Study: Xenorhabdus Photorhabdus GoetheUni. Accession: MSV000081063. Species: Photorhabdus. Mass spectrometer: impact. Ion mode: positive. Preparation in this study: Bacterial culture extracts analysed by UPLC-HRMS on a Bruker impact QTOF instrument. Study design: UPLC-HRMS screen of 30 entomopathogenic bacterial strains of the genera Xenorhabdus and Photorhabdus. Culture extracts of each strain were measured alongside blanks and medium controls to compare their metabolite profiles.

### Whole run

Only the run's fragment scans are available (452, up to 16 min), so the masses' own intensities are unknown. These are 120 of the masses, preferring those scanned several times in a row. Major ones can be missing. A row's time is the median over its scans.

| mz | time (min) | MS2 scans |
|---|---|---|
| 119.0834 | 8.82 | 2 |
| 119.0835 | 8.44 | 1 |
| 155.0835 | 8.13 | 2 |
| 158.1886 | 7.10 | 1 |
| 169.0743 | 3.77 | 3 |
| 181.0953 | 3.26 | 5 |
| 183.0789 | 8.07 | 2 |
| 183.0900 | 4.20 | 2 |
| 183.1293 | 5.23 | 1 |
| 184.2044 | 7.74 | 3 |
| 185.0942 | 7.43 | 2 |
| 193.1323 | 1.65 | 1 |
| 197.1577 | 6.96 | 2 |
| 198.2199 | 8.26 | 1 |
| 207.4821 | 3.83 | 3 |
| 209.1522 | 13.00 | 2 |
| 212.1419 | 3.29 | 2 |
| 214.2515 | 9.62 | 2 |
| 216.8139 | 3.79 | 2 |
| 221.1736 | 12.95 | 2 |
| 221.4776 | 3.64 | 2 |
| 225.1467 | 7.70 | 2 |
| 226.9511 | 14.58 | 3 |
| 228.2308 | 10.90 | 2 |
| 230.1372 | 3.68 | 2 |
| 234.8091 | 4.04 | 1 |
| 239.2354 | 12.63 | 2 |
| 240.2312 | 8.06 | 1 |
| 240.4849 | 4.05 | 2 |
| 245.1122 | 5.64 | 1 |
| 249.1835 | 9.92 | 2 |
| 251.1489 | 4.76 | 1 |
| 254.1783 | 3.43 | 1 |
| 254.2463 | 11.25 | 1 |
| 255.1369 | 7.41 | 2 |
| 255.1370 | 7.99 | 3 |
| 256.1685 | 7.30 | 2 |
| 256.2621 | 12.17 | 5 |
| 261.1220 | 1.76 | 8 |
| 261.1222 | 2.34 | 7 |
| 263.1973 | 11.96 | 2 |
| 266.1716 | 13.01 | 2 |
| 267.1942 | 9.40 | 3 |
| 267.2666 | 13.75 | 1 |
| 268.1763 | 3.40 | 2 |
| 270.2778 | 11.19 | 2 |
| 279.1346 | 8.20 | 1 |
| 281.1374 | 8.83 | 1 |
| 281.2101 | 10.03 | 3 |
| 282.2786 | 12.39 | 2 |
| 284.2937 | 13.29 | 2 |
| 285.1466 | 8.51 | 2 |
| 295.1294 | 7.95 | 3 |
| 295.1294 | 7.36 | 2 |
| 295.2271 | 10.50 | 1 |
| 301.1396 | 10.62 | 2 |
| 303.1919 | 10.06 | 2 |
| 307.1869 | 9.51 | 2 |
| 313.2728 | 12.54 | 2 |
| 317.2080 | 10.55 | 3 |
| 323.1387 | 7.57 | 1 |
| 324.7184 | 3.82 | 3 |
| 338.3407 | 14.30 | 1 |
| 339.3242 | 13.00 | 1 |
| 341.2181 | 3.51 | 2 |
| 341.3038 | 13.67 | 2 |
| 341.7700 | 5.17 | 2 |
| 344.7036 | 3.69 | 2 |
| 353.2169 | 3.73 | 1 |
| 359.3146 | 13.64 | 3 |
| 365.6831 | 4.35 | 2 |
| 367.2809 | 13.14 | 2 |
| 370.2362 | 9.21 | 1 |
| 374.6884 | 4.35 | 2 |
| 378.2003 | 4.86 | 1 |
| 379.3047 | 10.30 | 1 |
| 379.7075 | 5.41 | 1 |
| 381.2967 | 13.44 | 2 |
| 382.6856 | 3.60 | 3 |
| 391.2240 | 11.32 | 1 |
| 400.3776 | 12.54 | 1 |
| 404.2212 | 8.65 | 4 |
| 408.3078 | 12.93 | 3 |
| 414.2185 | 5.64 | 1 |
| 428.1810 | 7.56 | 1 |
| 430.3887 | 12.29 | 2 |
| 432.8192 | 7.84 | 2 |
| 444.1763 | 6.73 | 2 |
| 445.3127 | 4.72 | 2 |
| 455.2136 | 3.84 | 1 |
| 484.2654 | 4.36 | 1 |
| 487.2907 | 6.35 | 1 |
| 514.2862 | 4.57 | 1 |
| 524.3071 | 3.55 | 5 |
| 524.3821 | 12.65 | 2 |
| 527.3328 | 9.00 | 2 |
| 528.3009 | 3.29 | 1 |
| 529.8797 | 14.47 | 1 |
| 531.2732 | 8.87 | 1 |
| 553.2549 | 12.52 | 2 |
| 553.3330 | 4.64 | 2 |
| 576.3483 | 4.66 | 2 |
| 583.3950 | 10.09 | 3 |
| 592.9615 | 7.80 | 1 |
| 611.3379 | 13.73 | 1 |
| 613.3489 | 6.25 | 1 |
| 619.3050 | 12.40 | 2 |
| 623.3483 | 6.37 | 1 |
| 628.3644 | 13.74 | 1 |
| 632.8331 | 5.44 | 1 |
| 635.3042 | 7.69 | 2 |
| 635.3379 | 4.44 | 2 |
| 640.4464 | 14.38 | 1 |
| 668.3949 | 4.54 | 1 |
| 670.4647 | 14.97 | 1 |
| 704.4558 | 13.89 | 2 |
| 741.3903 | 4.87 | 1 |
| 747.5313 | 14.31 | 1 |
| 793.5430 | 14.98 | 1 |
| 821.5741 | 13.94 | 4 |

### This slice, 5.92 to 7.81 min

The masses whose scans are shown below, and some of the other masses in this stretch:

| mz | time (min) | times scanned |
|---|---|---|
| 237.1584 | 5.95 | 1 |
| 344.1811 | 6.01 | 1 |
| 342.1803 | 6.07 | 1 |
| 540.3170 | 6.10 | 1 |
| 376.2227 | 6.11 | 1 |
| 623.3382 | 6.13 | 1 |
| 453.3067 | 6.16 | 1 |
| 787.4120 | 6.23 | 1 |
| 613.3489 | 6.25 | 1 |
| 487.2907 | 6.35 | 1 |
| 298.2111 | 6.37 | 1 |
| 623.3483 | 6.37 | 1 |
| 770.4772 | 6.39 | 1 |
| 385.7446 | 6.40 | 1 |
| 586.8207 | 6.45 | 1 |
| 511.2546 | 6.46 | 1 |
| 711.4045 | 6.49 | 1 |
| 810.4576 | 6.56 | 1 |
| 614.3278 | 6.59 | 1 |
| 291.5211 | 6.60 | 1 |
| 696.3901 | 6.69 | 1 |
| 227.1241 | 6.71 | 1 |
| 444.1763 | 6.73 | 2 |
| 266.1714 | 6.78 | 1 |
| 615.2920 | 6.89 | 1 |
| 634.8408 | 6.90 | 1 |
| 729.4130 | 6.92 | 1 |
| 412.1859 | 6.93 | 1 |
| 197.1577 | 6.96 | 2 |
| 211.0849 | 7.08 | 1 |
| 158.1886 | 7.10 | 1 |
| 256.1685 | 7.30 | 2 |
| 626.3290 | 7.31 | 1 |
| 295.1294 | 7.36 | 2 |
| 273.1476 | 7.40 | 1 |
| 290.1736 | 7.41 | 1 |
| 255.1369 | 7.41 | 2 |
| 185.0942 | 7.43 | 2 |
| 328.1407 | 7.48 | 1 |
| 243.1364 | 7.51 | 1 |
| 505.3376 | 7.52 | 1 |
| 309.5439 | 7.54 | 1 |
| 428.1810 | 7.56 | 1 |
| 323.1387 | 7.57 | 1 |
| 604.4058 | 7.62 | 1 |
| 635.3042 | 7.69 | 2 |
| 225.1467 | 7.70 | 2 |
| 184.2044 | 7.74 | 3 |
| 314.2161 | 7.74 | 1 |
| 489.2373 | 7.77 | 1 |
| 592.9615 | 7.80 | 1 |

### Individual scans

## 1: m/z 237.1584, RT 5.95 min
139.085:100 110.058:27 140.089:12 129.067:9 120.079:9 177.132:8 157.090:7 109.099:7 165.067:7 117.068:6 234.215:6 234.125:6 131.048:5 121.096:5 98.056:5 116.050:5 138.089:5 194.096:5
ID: Ion C13H21N2O2+, likely [M+H]+ of C13H20N2O2; structure open. A better scan would help confirm this. Confidence 0.89.
Peak assignments: 109.099 C8H13+ | 110.058 C6H8NO+ | 116.050 C8H6N+ | 117.068 C9H9+ | 120.079 C8H10N+ | 121.096 C4H13N2O2+ | 129.067 C10H9+ | 138.089 C8H12NO+ loss of C5H9NO | 139.085 C7H11N2O+ loss of C6H10O
Structure candidates for C13H20N2O2 [M+H]+, most likely first: 13% Pyrrolizixenamide A, CCCCCC(=O)NC1=CC(=O)C2CCCN12 | 4% CCC(CC)C(=O)N1CCc2c(C)noc2C1 | 4% Cc1noc2c1CCN(C(=O)CC(C)(C)C)C2 | 79% none of these

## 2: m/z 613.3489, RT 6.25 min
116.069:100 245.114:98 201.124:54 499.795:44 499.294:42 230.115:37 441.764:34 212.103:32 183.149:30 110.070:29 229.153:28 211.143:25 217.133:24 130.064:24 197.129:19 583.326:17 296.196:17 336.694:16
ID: Small ions: 116.069 C5H10NO2+.

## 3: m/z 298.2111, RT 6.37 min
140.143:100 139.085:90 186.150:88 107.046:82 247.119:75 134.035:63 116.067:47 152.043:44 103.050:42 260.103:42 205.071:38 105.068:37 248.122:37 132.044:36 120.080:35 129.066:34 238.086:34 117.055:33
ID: Small ions: 140.143 C9H18N+.

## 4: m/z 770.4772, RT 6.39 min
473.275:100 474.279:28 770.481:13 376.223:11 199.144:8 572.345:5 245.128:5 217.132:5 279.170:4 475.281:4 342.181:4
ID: Ion C40H64N7O8+, likely [M+H]+ of C40H63N7O8; structure open. Confidence 0.96. Likely class: Polypeptides.
Peak assignments: 199.144 C10H19N2O2+ | 217.132 C13H17N2O+ | 770.481 precursor
Structure candidates for C40H63N7O8 [M+H]+, most likely first: 15% CC(C)CC(NC(=O)C(Cc1ccccc1)NC(=O)C1CCCN1C(=O)C1CCCN1C(=O)C(NC(=O)C(NC(=O)C(N)C(C)C)C(C)C)C(C)C)C(=O)O (in silico) | 85% none of these

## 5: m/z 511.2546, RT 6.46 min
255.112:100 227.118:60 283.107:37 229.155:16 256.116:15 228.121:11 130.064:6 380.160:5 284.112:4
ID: Ion C27H35N4O6+, likely [M+H]+ of C27H34N4O6; structure open. Confidence 0.96.
Peak assignments: 130.064 C9H8N+ | 227.118 C14H15N2O+ | 283.107 C16H15N2O3+

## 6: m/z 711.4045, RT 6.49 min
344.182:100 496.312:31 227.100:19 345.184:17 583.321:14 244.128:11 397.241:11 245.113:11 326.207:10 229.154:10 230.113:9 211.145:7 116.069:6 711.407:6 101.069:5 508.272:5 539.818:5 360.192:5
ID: Small ions: 116.069 C5H10NO2+, 101.069 C4H9N2O+.

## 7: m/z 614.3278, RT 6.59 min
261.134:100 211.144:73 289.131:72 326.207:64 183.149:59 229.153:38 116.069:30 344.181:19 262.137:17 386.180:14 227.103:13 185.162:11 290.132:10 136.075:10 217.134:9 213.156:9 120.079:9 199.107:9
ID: Best ion formula, uncertain: C30H44N7O7+. Confidence 0.57.
Peak assignments: 116.069 C5H10NO2+ | 120.079 C8H10N+ | 136.075 C8H10NO+ | 183.149 C10H19N2O+ | 185.162 C10H21N2O+ | 199.107 C9H15N2O3+ | 211.144 C11H19N2O2+ | 217.134 C13H17N2O+ | 229.153 C11H21N2O3+ | 289.131 C19H17N2O+ | 386.180 C19H24N5O4+

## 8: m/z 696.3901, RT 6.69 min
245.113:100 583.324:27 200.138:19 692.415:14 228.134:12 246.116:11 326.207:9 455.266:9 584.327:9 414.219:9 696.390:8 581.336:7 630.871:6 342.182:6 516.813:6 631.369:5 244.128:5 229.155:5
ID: Not annotated.

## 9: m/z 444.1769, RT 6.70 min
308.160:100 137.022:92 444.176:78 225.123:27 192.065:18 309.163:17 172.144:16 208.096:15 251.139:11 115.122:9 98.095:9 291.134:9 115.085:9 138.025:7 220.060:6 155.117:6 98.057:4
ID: Likely Photobactin, CC1OC(c2cccc(O)c2O)=NC1C(=O)NCCCCNC(=O)c1cccc(O)c1O (C22H25N3O7, [M+H]+). Confidence 0.76.
Peak assignments: 98.095 C6H12N+ | 115.085 C5H11N2O+ | 115.122 C6H15N2+ | 137.022 C7H5O3+ (piece *C(=O)c1cccc(O)c1O) | 155.117 C8H15N2O+ | 192.065 C10H10NO3+ | 208.096 C11H14NO3+ (piece *CCCCNC(=O)c1cccc(O)c1O) | 220.060 C11H10NO4+ (piece *C(=O)C1N=C(c2cccc(O)c2O)OC1C) | 444.176 precursor
Structure candidates for C22H25N3O7 [M+H]+, most likely first: 76% Photobactin, CC1OC(c2cccc(O)c2O)=NC1C(=O)NCCCCNC(=O)c1cccc(O)c1O | 24% none of these

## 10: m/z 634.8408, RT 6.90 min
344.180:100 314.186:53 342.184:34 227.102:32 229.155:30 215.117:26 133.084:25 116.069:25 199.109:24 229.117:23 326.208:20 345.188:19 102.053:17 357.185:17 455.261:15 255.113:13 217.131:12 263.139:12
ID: Small ions: 116.069 C5H10NO2+, 102.053 C4H8NO2+.

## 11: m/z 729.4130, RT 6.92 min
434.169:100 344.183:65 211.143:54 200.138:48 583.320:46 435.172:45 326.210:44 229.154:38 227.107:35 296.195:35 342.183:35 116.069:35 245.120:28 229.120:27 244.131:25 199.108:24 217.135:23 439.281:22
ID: Small ions: 116.069 C5H10NO2+.

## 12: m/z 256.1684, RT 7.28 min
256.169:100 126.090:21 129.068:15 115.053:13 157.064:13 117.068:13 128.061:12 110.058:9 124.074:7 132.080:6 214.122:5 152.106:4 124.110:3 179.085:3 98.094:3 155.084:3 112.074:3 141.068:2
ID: The ion is C17H22NO+. Confidence 1.00.
Peak assignments: 98.094 C6H12N+ | 110.058 C6H8NO+ | 112.074 C6H10NO+ | 115.053 C9H7+ | 117.068 C9H9+ | 124.074 C7H10NO+ | 124.110 C8H14N+ | 126.090 C7H12NO+ | 129.068 C10H9+ | 132.080 C9H10N+ | 141.068 C11H9+ | 152.106 C9H14NO+ | 155.084 C12H11+ | 157.064 C11H9O+ loss of C6H13N | 179.085 C14H11+ | 214.122 C14H16NO+ loss of C3H6 | 256.169 precursor

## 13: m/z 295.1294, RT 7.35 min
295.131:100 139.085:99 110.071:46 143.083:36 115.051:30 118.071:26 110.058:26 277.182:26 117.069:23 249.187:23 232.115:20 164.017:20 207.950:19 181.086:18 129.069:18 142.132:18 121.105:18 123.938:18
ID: The ion is C17H20NaO3+. Another ion of the same compound would help confirm this. Much of the strong signal is not assigned to this ion.

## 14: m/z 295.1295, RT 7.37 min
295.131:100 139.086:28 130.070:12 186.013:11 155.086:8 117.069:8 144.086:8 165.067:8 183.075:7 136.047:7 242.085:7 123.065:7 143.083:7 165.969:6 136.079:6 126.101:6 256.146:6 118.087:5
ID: The ion is C17H20NaO3+. Another ion of the same compound would help confirm this.

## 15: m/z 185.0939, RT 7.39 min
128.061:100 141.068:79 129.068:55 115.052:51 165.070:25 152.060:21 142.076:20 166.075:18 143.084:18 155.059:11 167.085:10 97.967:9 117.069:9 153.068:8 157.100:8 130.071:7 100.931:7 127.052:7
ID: Best ion formula, uncertain: C13H13O+. Confidence 0.76.
Peak assignments: 115.052 C9H7+ loss of C4H6O | 117.069 C9H9+ loss of C4H4O | 127.052 C10H7+ loss of C3H6O | 129.068 C10H9+ loss of C3H4O | 141.068 C11H9+ loss of C2H4O | 143.084 C11H11+ loss of C2H2O | 153.068 C12H9+ loss of CH4O | 157.100 C12H13+ loss of CO | 167.085 C13H11+ loss of H2O

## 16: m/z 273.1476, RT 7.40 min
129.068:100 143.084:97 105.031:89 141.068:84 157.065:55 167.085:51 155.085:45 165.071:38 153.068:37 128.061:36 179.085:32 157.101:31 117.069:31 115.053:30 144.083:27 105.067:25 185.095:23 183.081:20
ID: The ion is C17H21O3+. Confidence 1.00.
Peak assignments: 105.031 C7H5O+ | 105.067 C8H9+ | 115.053 C9H7+ | 117.069 C9H9+ | 129.068 C10H9+ | 141.068 C11H9+ | 143.084 C11H11+ | 153.068 C12H9+ | 155.085 C12H11+ | 157.065 C11H9O+ | 157.101 C12H13+ | 167.085 C13H11+ | 179.085 C14H11+ | 183.081 C13H11O+ loss of C4H10O2 | 185.095 C13H13O+ loss of C4H8O2

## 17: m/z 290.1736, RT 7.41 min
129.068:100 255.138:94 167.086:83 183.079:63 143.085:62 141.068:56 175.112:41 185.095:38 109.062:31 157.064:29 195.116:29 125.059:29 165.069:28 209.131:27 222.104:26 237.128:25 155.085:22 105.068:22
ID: Ion C17H24NO3+, likely [M+NH4]+ of C17H20O3; structure open. Confidence 0.97.
Peak assignments: 105.068 C8H9+ | 109.062 C7H9O+ | 125.059 C7H9O2+ | 129.068 C10H9+ | 141.068 C11H9+ | 143.085 C11H11+ | 155.085 C12H11+ | 157.064 C11H9O+ | 175.112 C12H15O+ | 185.095 C13H13O+ | 195.116 C15H15+ | 209.131 C16H17+ | 255.138 C17H19O2+ loss of H2O + NH3

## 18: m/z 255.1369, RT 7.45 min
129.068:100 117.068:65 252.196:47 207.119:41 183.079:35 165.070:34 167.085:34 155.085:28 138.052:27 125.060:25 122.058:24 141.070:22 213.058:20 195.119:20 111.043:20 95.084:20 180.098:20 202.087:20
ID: Appears at about the same time as scan 17, and the two masses fit one molecule, C17H20O3, as [M+NH4]+ there and [M+H-H2O]+ here. So this ion is probably C17H19O2+.
Peak assignments: 95.084 C7H11+ | 111.043 C6H7O2+ | 117.068 C9H9+ | 129.068 C10H9+ | 141.070 C11H9+ | 155.085 C12H11+ | 165.070 C13H9+ loss of C4H10O2 | 167.085 C13H11+ loss of C4H8O2 | 183.079 C13H11O+ loss of C4H8O

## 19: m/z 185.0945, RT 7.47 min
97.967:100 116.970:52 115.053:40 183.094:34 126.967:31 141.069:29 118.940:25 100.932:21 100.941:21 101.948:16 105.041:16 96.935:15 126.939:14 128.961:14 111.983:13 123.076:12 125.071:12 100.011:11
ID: Best ion formula, uncertain: C13H13O+. A better scan would help confirm this. Much of the strong signal is not assigned to this ion.

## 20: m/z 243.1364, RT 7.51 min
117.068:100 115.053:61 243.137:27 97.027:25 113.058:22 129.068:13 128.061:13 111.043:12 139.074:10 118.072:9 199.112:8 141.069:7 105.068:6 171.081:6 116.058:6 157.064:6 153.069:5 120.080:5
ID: The ion is C16H19O2+. Confidence 0.99.
Peak assignments: 97.027 C5H5O2+ | 105.068 C8H9+ | 111.043 C6H7O2+ | 113.058 C6H9O2+ | 115.053 C9H7+ | 117.068 C9H9+ | 129.068 C10H9+ | 139.074 C8H11O2+ | 141.069 C11H9+ | 153.069 C12H9+ loss of C4H10O2 | 157.064 C11H9O+ loss of C5H10O | 199.112 C14H15O+ loss of C2H4O | 243.137 precursor

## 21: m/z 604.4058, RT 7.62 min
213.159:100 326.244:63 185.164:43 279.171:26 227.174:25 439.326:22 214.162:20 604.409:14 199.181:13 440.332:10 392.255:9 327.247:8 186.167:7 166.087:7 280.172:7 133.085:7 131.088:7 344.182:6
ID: Ion C32H54N5O6+, likely [M+H]+ of C32H53N5O6; structure open. Confidence 0.98.
Peak assignments: 185.164 C10H21N2O+ | 199.181 C11H23N2O+ | 213.159 C11H21N2O2+ | 227.174 C12H23N2O2+ | 279.171 C20H23O+

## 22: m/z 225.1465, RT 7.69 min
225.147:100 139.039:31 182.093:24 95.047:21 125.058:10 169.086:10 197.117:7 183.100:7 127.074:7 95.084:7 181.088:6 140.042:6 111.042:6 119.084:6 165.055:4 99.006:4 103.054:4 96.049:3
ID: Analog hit: Photopyrone B | CC(C)CCCCc1c(O)cc(CC(C)C)oc1=O | [M+H]+ | delta -42.0470 | -C3H6. That gives C13H20O3 ([M+H]+). The formula is firmer than the structure.
Peak assignments: 95.047 C6H7O+ | 95.084 C7H11+ | 99.006 C4H3O3+ | 111.042 C6H7O2+ | 119.084 C9H11+ | 125.058 C7H9O2+ | 127.074 C7H11O2+ loss of C6H10O | 139.039 C7H7O3+ loss of C6H14 | 169.086 C9H13O3+ loss of C4H8 | 183.100 C10H15O3+ loss of C3H6 | 197.117 C11H17O3+ loss of C2H4 | 225.147 precursor

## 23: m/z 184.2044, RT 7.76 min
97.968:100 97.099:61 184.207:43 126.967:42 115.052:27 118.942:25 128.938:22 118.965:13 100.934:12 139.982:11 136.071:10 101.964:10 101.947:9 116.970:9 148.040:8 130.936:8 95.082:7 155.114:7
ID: Small ions: 97.099 C7H13+.

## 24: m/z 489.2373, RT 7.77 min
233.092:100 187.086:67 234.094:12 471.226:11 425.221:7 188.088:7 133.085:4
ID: Tentative formulas, best first: C17H37N4O12+ 0.45; C22H37N2O10+ 0.23; C26H37N2O5S+ 0.14. Mass differences fit H2O to 471.226.

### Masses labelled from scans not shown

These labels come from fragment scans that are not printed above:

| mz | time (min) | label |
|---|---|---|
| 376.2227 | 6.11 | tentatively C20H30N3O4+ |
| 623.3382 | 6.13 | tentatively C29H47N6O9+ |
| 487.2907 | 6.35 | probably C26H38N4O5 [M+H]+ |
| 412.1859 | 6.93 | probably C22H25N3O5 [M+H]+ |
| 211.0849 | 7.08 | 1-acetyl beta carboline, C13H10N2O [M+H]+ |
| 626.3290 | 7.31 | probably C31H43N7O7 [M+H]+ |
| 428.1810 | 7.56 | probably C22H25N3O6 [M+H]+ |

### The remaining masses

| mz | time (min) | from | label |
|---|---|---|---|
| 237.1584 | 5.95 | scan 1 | probably C13H20N2O2 [M+H]+ |
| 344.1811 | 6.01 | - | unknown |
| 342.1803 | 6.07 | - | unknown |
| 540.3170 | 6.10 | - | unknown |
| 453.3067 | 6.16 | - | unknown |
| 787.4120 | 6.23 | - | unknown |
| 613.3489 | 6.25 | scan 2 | unknown |
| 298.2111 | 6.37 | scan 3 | unknown |
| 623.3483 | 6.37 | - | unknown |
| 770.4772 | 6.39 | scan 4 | probably C40H63N7O8 [M+H]+ |
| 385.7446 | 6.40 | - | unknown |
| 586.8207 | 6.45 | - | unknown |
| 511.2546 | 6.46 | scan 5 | probably C27H34N4O6 [M+H]+ |
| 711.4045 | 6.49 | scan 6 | unknown |
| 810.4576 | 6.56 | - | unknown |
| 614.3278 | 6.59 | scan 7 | tentatively C30H44N7O7+ |
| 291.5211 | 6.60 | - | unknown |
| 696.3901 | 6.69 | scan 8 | unknown |
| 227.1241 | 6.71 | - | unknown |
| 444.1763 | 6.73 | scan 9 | likely Photobactin, C22H25N3O7 [M+H]+ |
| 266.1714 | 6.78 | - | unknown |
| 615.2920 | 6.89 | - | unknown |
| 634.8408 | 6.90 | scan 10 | unknown |
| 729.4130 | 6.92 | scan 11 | unknown |
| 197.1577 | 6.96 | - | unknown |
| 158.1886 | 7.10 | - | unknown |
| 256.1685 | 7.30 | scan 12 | C17H22NO+ |
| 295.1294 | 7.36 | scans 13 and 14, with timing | probably [M+Na]+ of the molecule that gives 290.1736 (C17H20O3) |
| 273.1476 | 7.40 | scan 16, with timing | probably [M+H]+ of the molecule that gives 290.1736 (C17H20O3) |
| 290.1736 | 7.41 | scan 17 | probably C17H20O3 [M+NH4]+ |
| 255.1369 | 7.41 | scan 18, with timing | probably [M+H-H2O]+ of the molecule that gives 290.1736 (C17H20O3) |
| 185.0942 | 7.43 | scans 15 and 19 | tentatively C13H13O+ |
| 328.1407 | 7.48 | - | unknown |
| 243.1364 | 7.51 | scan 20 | C16H19O2+ |
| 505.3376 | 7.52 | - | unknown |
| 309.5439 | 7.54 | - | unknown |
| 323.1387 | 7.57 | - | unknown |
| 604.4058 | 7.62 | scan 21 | probably C32H53N5O6 [M+H]+ |
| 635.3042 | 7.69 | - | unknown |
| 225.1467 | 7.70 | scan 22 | probably C13H20O3 [M+H]+ |
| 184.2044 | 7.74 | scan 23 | unknown |
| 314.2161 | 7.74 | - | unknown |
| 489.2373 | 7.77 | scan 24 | unknown |
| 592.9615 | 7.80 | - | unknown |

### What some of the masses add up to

- At 7.41 min, 4 masses probably come from one molecule, C17H20O3: 290.1736 [M+NH4]+, 273.1476 [M+H]+, 295.1294 [M+Na]+ and 255.1369 [M+H-H2O]+.